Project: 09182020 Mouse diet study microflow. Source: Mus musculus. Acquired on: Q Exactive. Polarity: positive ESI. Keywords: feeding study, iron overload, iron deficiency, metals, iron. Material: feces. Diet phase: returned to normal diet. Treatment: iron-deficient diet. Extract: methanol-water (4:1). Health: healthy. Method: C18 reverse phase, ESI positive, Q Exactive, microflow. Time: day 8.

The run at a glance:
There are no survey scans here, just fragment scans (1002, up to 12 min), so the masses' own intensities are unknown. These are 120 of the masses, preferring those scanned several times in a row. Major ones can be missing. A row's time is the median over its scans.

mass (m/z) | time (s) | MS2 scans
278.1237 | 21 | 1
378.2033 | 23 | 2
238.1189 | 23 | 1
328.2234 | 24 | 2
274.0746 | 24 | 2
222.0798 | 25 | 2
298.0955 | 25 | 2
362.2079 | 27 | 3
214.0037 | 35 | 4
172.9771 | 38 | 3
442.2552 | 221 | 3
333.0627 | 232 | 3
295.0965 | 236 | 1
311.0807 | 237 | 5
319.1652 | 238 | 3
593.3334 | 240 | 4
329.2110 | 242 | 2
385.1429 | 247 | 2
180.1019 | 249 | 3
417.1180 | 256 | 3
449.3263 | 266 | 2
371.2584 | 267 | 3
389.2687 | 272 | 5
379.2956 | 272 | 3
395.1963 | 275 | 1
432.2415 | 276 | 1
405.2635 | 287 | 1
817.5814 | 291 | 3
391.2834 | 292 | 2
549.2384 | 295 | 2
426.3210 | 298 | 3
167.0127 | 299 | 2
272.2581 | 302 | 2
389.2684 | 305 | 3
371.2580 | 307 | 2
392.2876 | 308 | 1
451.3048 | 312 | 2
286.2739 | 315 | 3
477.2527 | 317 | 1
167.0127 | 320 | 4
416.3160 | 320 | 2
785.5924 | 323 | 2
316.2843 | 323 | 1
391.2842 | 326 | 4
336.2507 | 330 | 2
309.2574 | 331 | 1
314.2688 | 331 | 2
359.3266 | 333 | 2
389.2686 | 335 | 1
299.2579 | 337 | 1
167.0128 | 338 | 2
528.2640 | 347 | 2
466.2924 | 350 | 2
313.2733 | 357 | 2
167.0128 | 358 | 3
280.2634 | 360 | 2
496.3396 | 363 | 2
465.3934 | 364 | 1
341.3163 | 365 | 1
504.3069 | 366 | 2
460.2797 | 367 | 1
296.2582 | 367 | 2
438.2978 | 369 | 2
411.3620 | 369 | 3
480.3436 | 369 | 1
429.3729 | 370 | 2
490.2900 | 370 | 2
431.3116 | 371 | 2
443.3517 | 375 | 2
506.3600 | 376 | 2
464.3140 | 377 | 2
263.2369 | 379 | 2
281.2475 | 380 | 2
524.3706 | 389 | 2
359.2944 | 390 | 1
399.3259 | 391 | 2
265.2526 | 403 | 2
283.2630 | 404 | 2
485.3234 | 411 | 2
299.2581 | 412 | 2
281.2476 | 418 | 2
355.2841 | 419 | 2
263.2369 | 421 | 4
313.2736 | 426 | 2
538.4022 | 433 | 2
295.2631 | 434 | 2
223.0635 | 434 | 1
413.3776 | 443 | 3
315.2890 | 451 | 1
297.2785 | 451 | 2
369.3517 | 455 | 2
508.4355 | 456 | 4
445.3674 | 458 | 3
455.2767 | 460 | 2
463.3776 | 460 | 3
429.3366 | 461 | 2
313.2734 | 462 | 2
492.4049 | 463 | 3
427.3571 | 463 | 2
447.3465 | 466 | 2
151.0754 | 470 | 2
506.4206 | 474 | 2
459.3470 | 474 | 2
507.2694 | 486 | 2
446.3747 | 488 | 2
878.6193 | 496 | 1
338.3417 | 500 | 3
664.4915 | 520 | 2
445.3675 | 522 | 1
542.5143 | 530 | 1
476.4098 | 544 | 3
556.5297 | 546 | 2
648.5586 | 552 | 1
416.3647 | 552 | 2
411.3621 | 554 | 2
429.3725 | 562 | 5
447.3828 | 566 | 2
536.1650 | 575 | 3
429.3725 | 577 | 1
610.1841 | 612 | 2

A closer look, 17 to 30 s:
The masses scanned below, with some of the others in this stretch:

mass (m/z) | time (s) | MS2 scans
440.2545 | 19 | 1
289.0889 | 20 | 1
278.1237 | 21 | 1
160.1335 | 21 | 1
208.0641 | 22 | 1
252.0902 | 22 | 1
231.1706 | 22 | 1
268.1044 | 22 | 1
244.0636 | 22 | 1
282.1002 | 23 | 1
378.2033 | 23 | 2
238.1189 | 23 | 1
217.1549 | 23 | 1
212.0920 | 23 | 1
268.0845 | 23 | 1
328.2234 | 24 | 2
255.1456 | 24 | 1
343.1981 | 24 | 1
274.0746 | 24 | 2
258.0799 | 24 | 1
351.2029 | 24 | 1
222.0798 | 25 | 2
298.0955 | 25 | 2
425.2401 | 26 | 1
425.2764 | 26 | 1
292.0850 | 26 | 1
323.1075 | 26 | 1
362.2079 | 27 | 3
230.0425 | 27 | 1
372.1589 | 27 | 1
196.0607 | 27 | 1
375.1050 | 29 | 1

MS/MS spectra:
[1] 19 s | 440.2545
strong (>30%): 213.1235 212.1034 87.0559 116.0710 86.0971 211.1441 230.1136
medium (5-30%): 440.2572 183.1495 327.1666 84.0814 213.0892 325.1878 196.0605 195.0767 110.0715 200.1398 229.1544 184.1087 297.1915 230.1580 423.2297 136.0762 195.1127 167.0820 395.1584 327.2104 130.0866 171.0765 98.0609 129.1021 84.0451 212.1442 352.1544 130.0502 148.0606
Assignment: Neutral losses: NH3 to 423.2297. By mass alone: 171.0765 C7H11N2O3+, 167.0820 C8H11N2O2+, 136.0762 C8H10NO+, 130.0866 C6H12NO2+, 130.0502 C5H8NO3+, 129.1021 C6H13N2O+, 116.0710 C5H10NO2+, 110.0715 C5H8N3+, 98.0609 C5H8NO+, 87.0559 C3H7N2O+, 86.0971 C5H12N+, 84.0814 C5H10N+, 84.0451 C4H6NO+. Formula: undetermined. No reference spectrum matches.

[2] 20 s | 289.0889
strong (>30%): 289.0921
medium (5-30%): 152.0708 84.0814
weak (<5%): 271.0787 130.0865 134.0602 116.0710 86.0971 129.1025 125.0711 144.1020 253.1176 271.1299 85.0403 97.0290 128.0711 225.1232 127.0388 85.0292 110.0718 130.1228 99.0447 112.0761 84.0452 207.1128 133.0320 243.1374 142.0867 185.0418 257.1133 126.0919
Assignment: Neutral losses: H2O to 271.0787. By mass alone: 110.0718 C5H8N3+, 99.0447 C5H7O2+, 97.0290 C5H5O2+, 86.0971 C5H12N+, 85.0403 C3H5N2O+, 85.0292 C4H5O2+, 84.0814 C5H10N+. Ranked ion formulas (unconfirmed): C8H13N6O6+, score 0.34. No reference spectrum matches.

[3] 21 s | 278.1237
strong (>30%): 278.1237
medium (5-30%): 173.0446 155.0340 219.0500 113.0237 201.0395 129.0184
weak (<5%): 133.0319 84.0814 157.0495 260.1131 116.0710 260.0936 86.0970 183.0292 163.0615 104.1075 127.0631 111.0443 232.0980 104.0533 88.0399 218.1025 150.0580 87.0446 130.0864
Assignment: [M]+ of C11H20NO7; best candidate, uncertain: C[N+](C)(C)CCOC(=O)CC(O)(CC(=O)O)C(=O)O.
Ranked candidates for C11H20NO7 [M]+:
C[N+](C)(C)CCOC(=O)CC(O)(CC(=O)O)C(=O)O: 56%
C[N+](C)(C)CCOC(=O)C(O)(CC(=O)O)CC(=O)O: 12%
C[N+](C)(C)CCOC(=O)CC(C(=O)O)C(O)C(=O)O: 6%
none of these: 26%
Peak formulas, by exact mass:
m/z 84.0814 C5H10N+
m/z 86.0970 C5H12N+
m/z 87.0446 C4H7O2+
m/z 88.0399 C3H6NO2+
m/z 104.1075 C5H14NO+
m/z 111.0443 C6H7O2+
m/z 113.0237 C5H5O3+
m/z 116.0710 C5H10NO2+
m/z 129.0184 C5H5O4+
m/z 130.0864 C6H12NO2+
m/z 157.0495 C7H9O4+
m/z 173.0446 C7H9O5+
m/z 183.0292 C8H7O5+
m/z 201.0395 C8H9O6+
m/z 218.1025 C9H16NO5+
m/z 219.0500 C8H11O7+
m/z 260.1131 C11H18NO6+
m/z 278.1237 C11H20NO7+ (precursor)

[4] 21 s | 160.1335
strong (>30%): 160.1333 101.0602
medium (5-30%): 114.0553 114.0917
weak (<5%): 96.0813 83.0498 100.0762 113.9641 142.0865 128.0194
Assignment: Ion formula C8H18NO2+; adduct and structure open.
Peak formulas, by exact mass:
m/z 83.0498 C5H7O+
m/z 96.0813 C6H10N+
m/z 100.0762 C5H10NO+
m/z 101.0602 C5H9O2+
m/z 114.0917 C6H12NO+
m/z 160.1333 C8H18NO2+ (precursor)

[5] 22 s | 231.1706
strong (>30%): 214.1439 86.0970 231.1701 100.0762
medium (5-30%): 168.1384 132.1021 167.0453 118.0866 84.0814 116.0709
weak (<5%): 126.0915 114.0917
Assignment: Likely formula C11H22N2O3 ([M+H]+, ion C11H23N2O3+). Likely class: Carboxylic acids and derivatives.
Ranked candidates for C11H22N2O3 [M+H]+:
2-(5-aminopentanoylamino)-4-methylpentanoic acid, CC(C)CC(NC(=O)CCCCN)C(=O)O: 39%
none of these: 61%
Peak formulas, by exact mass:
m/z 84.0814 C5H10N+
m/z 86.0970 C5H12N+
m/z 100.0762 C5H10NO+
m/z 114.0917 C6H12NO+
m/z 116.0709 C5H10NO2+
m/z 118.0866 C5H12NO2+
m/z 126.0915 C7H12NO+
m/z 132.1021 C6H14NO2+
m/z 168.1384 C10H18NO+
m/z 214.1439 C11H20NO3+
m/z 231.1701 C11H23N2O3+ (precursor)

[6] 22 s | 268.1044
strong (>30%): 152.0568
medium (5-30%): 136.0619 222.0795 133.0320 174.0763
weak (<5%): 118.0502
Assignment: Likely formula C10H13N5O4 ([M+H]+, ion C10H14N5O4+).
Ranked candidates for C10H13N5O4 [M+H]+:
2'-Deoxyguanosine, N=c1nc(O)c2ncn(C3CC(O)C(CO)O3)c2[nH]1: 21%
O=c1[nH]c(NC2CC(O)C(CO)O2)nc2nc[nH]c12: 4%
Oxetanocin G, N=c1nc(O)c2ncn(C3OC(CO)C3CO)c2[nH]1: 3%
none of these: 72%
Peak formulas, by exact mass:
m/z 118.0502 C4H8NO3+
m/z 136.0619 C5H6N5+
m/z 152.0568 C5H6N5O+
m/z 174.0763 C7H12NO4+

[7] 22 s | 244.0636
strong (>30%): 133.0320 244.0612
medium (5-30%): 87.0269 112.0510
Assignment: Ranked ion formulas (unconfirmed): C10H14NO4S+, score 0.89. If right, neutral C10H13NO4S, [M+H]+. Under C10H14NO4S+: assigned product ions: 133.0320 C5H9O2S+, 87.0269 C4H7S+. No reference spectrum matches.

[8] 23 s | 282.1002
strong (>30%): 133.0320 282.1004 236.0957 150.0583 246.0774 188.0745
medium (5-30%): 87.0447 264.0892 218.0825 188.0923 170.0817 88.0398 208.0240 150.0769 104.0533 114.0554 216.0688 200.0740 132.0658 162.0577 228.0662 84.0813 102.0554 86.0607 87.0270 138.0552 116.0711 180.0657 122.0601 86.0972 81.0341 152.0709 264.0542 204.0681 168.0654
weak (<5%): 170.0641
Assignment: Likely formula C10H19NO6S ([M+H]+, ion C10H20NO6S+).
Peak formulas, by exact mass:
m/z 81.0341 C5H5O+
m/z 84.0813 C5H10N+
m/z 86.0607 C4H8NO+
m/z 86.0972 C5H12N+
m/z 87.0270 C4H7S+
m/z 87.0447 C4H7O2+
m/z 88.0398 C3H6NO2+
m/z 102.0554 C4H8NO2+
m/z 104.0533 C4H10NS+
m/z 114.0554 C5H8NO2+
m/z 116.0711 C5H10NO2+
m/z 122.0601 C7H8NO+
m/z 132.0658 C5H10NO3+
m/z 133.0320 C5H9O2S+
m/z 138.0552 C7H8NO2+
m/z 150.0583 C5H12NO2S+
m/z 150.0769 C5H12NO4+
m/z 152.0709 C8H10NO2+
m/z 162.0577 C6H12NO2S+
m/z 168.0654 C8H10NO3+
m/z 170.0641 C8H12NOS+
m/z 170.0817 C8H12NO3+
m/z 180.0657 C9H10NO3+
m/z 188.0745 C8H14NO2S+
m/z 188.0923 C8H14NO4+
m/z 200.0740 C9H14NO2S+
m/z 216.0688 C9H14NO3S+
m/z 236.0957 C9H18NO4S+
m/z 282.1004 C10H20NO6S+ (precursor)

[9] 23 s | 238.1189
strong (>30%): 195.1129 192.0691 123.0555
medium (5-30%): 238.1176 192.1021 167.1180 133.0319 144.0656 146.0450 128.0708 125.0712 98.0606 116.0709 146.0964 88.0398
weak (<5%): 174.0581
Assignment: Likely formula C11H15N3O3 ([M+H]+, ion C11H16N3O3+). Likely class: Carboxylic acids and derivatives. A better scan would help confirm this.
Ranked candidates for C11H15N3O3 [M+H]+:
O=C(O)C1CCCN1C(=O)CCc1c[nH]cn1 (in silico): 16%
none of these: 84%
Peak formulas, by exact mass:
m/z 88.0398 C3H6NO2+
m/z 98.0606 C5H8NO+
m/z 116.0709 C5H10NO2+
m/z 123.0555 C6H7N2O+
m/z 125.0712 C6H9N2O+
m/z 128.0708 C6H10NO2+
m/z 144.0656 C6H10NO3+
m/z 146.0964 C10H12N+
m/z 167.1180 C9H15N2O+
m/z 195.1129 C10H15N2O2+
m/z 238.1176 C11H16N3O3+ (precursor)

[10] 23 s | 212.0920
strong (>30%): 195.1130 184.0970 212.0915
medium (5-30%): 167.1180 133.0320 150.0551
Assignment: Ion formula probably C10H14NO4+. This ion alone may not settle the call. Some main peaks are unassigned, so the spectrum may be mixed.

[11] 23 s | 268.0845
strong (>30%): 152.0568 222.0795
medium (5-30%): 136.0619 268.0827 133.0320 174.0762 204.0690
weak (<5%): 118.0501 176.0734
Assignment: Neutral losses: CH2O2 to 222.0795. By mass alone: 136.0619 C5H6N5+. Formula: undetermined. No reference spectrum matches.

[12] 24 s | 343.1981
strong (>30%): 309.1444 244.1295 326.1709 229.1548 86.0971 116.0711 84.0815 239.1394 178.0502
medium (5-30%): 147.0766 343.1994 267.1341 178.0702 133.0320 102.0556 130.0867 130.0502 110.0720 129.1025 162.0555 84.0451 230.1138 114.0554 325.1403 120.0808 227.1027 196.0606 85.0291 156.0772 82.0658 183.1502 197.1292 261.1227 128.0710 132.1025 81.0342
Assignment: Ion formula probably C15H27N4O5+.
Peak formulas, by exact mass:
m/z 81.0342 C5H5O+
m/z 82.0658 C5H8N+
m/z 84.0451 C4H6NO+
m/z 84.0815 C5H10N+
m/z 85.0291 C4H5O2+
m/z 86.0971 C5H12N+
m/z 102.0556 C4H8NO2+
m/z 110.0720 C5H8N3+
m/z 114.0554 C5H8NO2+
m/z 116.0711 C5H10NO2+
m/z 120.0808 C8H10N+
m/z 128.0710 C6H10NO2+
m/z 129.1025 C6H13N2O+
m/z 130.0502 C5H8NO3+
m/z 130.0867 C6H12NO2+
m/z 132.1025 C6H14NO2+
m/z 147.0766 C5H11N2O3+
m/z 156.0772 C6H10N3O2+
m/z 162.0555 C9H8NO2+
m/z 178.0502 C9H8NO3+
m/z 183.1502 C10H19N2O+
m/z 196.0606 C9H10NO4+
m/z 197.1292 C10H17N2O2+
m/z 227.1027 C10H15N2O4+
m/z 229.1548 C11H21N2O3+
m/z 230.1138 C9H16N3O4+
m/z 239.1394 C12H19N2O3+
m/z 244.1295 C10H18N3O4+
m/z 267.1341 C13H19N2O4+
m/z 326.1709 C15H24N3O5+
m/z 343.1994 C15H27N4O5+ (precursor)

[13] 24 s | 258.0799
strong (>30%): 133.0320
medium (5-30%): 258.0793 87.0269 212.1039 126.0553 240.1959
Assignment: By mass alone: 126.0553 C6H8NO2+. Ranked ion formulas (unconfirmed): C11H16NO4S+, score 0.41. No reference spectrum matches.

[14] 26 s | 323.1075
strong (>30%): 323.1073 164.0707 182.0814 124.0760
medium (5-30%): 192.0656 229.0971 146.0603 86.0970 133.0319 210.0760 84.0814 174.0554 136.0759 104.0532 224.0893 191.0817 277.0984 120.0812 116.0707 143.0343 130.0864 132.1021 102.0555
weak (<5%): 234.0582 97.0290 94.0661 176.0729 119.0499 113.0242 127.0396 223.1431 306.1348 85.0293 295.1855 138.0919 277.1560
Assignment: Ion formula probably C15H19N2O4S+.
Peak formulas, by exact mass:
m/z 84.0814 C5H10N+
m/z 85.0293 C4H5O2+
m/z 86.0970 C5H12N+
m/z 94.0661 C6H8N+
m/z 97.0290 C5H5O2+
m/z 102.0555 C4H8NO2+
m/z 104.0532 C4H10NS+
m/z 113.0242 C5H5O3+
m/z 116.0707 C5H10NO2+
m/z 119.0499 C8H7O+
m/z 120.0812 C8H10N+
m/z 124.0760 C7H10NO+
m/z 127.0396 C6H7O3+
m/z 130.0864 C6H12NO2+
m/z 132.1021 C6H14NO2+
m/z 133.0319 C5H9O2S+
m/z 136.0759 C8H10NO+
m/z 138.0919 C8H12NO+
m/z 143.0343 C6H7O4+
m/z 146.0603 C9H8NO+
m/z 164.0707 C9H10NO2+
m/z 174.0554 C10H8NO2+
m/z 182.0814 C9H12NO3+
m/z 191.0817 C10H11N2O2+
m/z 192.0656 C10H10NO3+
m/z 210.0760 C10H12NO4+
m/z 229.0971 C13H13N2O2+
m/z 234.0582 C12H12NO2S+
m/z 323.1073 C15H19N2O4S+ (precursor)

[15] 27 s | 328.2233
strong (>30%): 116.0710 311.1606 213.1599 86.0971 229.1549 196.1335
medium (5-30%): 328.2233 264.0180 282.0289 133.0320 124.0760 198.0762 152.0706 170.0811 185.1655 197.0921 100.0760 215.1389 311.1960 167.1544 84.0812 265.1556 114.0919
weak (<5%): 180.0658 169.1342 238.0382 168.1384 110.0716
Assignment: Likely formula C16H29N3O4 ([M+H]+, ion C16H30N3O4+).
Ranked candidates for C16H29N3O4 [M+H]+:
Leu-Val-Pro, CC(C)CC(N)C(=O)NC(C(=O)N1CCCC1C(=O)O)C(C)C: 8%
Val-Leu-Pro, CC(C)CC(NC(=O)C(N)C(C)C)C(=O)N1CCCC1C(=O)O: 6%
Ile-Val-Pro, CCC(C)C(N)C(=O)NC(C(=O)N1CCCC1C(=O)O)C(C)C: 6%
Val-Ile-Pro, CCC(C)C(NC(=O)C(N)C(C)C)C(=O)N1CCCC1C(=O)O: 3%
none of these: 77%
Peak formulas, by exact mass:
m/z 84.0812 C5H10N+
m/z 86.0971 C5H12N+
m/z 100.0760 C5H10NO+
m/z 110.0716 C5H8N3+
m/z 114.0919 C6H12NO+
m/z 116.0710 C5H10NO2+
m/z 124.0760 C7H10NO+
m/z 152.0706 C8H10NO2+
m/z 167.1544 C10H19N2+
m/z 168.1384 C10H18NO+
m/z 169.1342 C9H17N2O+
m/z 170.0811 C8H12NO3+
m/z 180.0658 C9H10NO3+
m/z 185.1655 C10H21N2O+
m/z 196.1335 C11H18NO2+
m/z 197.0921 C9H13N2O3+
m/z 198.0762 C9H12NO4+
m/z 213.1599 C11H21N2O2+
m/z 215.1389 C10H19N2O3+
m/z 229.1549 C11H21N2O3+
m/z 265.1556 C14H21N2O3+
m/z 328.2233 C16H30N3O4+ (precursor)

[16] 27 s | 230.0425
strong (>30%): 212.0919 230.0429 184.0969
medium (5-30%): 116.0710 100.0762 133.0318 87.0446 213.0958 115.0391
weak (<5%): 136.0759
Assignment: Ion formula C10H9NNaO4+; adduct and structure open. This ion alone may not settle the call. Some main peaks are unassigned, so the spectrum may be mixed.

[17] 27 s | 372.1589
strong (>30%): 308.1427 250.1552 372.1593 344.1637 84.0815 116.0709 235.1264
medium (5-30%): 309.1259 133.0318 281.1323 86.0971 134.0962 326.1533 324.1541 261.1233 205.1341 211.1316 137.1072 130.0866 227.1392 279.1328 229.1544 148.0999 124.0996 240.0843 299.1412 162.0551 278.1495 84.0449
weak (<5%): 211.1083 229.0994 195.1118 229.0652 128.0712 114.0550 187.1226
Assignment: Neutral losses: CO to 344.1637, CH2O2 to 326.1533, CH2O2 + H2O to 308.1427. Ranked ion formulas (unconfirmed): C16H26N3O5S+, score 0.80. If right, neutral C16H25N3O5S, [M+H]+. Under C16H26N3O5S+: fragment formulas: 344.1637 C15H26N3O4S+, 326.1533 C15H24N3O3S+, 308.1427 C15H22N3O2S+, 281.1323 C14H21N2O2S+, 261.1233 C14H17N2O3+, 250.1552 C13H20N3O2+, 240.0843 C15H14NS+, 235.1264 C13H19N2S+, 229.1544 C11H21N2O3+, 229.0652 C9H13N2O3S+, 227.1392 C11H19N2O3+, 211.1083 C10H15N2O3+, 205.1341 C12H17N2O+, 187.1226 C12H15N2+, 162.0551 C9H8NO2+, 137.1072 C8H13N2+, 134.0962 C9H12N+, 133.0318 C5H9O2S+, 130.0866 C6H12NO2+, 128.0712 C6H10NO2+, 116.0709 C5H10NO2+, 114.0550 C5H8NO2+, 86.0971 C5H12N+, 84.0815 C5H10N+, 84.0449 C4H6NO+. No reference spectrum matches.

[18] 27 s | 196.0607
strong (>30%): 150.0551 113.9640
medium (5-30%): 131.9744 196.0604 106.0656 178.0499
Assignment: [M+H]+ of C9H9NO4; best candidate, uncertain: 4-(carboxymethylamino)benzoic acid, O=C(O)CNc1ccc(C(=O)O)cc1.
Ranked candidates for C9H9NO4 [M+H]+:
4-(carboxymethylamino)benzoic acid, O=C(O)CNc1ccc(C(=O)O)cc1: 54%
O=C(O)CNc1ccccc1C(=O)O: 6%
none of these: 40%
Peak formulas, by exact mass:
m/z 106.0656 C7H8N+
m/z 150.0551 C8H8NO2+
m/z 178.0499 C9H8NO3+
m/z 196.0604 C9H10NO4+ (precursor)

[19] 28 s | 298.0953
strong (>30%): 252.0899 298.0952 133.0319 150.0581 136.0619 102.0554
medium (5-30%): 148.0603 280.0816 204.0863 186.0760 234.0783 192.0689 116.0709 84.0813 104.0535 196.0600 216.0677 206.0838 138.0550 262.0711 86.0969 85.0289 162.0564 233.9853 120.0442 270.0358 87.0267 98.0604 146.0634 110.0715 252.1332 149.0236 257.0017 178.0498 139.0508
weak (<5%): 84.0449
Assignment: Ion formula probably C10H20NO7S+.
Ranked candidates for C10H19NO7S [M+H]+:
CSCCC(NC(=O)C(O)C(O)C(O)CO)C(=O)O (in silico): 17%
none of these: 83%
Peak formulas, by exact mass:
m/z 84.0449 C4H6NO+
m/z 84.0813 C5H10N+
m/z 85.0289 C4H5O2+
m/z 86.0969 C5H12N+
m/z 87.0267 C4H7S+
m/z 98.0604 C5H8NO+
m/z 102.0554 C4H8NO2+
m/z 104.0535 C4H10NS+
m/z 116.0709 C5H10NO2+
m/z 120.0442 C7H6NO+
m/z 133.0319 C5H9O2S+
m/z 138.0550 C7H8NO2+
m/z 146.0634 C6H12NOS+
m/z 148.0603 C5H10NO4+
m/z 149.0236 C8H5O3+
m/z 150.0581 C5H12NO2S+
m/z 178.0498 C9H8NO3+
m/z 186.0760 C8H12NO4+
m/z 192.0689 C7H14NO3S+
m/z 196.0600 C9H10NO4+
m/z 204.0863 C8H14NO5+
m/z 252.0899 C9H18NO5S+
m/z 298.0952 C10H20NO7S+ (precursor)

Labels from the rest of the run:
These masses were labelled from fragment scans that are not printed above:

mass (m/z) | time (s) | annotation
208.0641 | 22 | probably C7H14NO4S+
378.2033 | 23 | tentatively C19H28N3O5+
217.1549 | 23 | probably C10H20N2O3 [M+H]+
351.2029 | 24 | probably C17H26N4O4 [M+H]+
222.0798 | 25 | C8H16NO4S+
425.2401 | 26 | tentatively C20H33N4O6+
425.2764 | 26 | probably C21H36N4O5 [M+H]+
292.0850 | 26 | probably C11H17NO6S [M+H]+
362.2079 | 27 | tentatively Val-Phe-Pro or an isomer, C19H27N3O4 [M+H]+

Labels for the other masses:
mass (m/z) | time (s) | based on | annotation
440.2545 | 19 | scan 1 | no label
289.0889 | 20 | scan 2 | no label
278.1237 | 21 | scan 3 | tentatively C[N+](C)(C)CCOC(=O)CC(O)(CC(=O)O)C(=O)O, C11H20NO7 [M]+
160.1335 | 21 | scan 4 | C8H18NO2+
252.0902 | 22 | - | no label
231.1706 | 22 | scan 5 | probably C11H22N2O3 [M+H]+
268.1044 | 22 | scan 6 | probably C10H13N5O4 [M+H]+
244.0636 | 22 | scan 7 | no label
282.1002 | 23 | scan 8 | probably C10H19NO6S [M+H]+
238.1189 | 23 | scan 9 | probably C11H15N3O3 [M+H]+
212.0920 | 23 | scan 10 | tentatively C10H14NO4+ (the spectrum may be mixed)
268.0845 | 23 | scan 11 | no label
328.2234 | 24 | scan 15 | probably C16H29N3O4 [M+H]+
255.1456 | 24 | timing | probably [M+NH4]+ of the molecule that gives 238.1189 (C11H15N3O3)
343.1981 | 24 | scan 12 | tentatively C15H27N4O5+
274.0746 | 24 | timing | probably [M+H-H2O]+ of the molecule that gives 292.0850 (C11H17NO6S)
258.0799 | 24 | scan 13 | no label
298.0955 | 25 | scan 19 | tentatively C10H20NO7S+
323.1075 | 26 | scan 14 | tentatively C15H19N2O4S+
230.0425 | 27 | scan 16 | probably C10H9NNaO4+ (the spectrum may be mixed)
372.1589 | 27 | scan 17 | no label
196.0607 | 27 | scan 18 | tentatively 4-(carboxymethylamino)benzoic acid, C9H9NO4 [M+H]+
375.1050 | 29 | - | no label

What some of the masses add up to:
- At 23 s, 2 masses probably come from one molecule, C11H15N3O3: 238.1189 [M+H]+ and 255.1456 [M+NH4]+.
- At 26 s, 2 masses probably come from one molecule, C11H17NO6S: 292.0850 [M+H]+ and 274.0746 [M+H-H2O]+.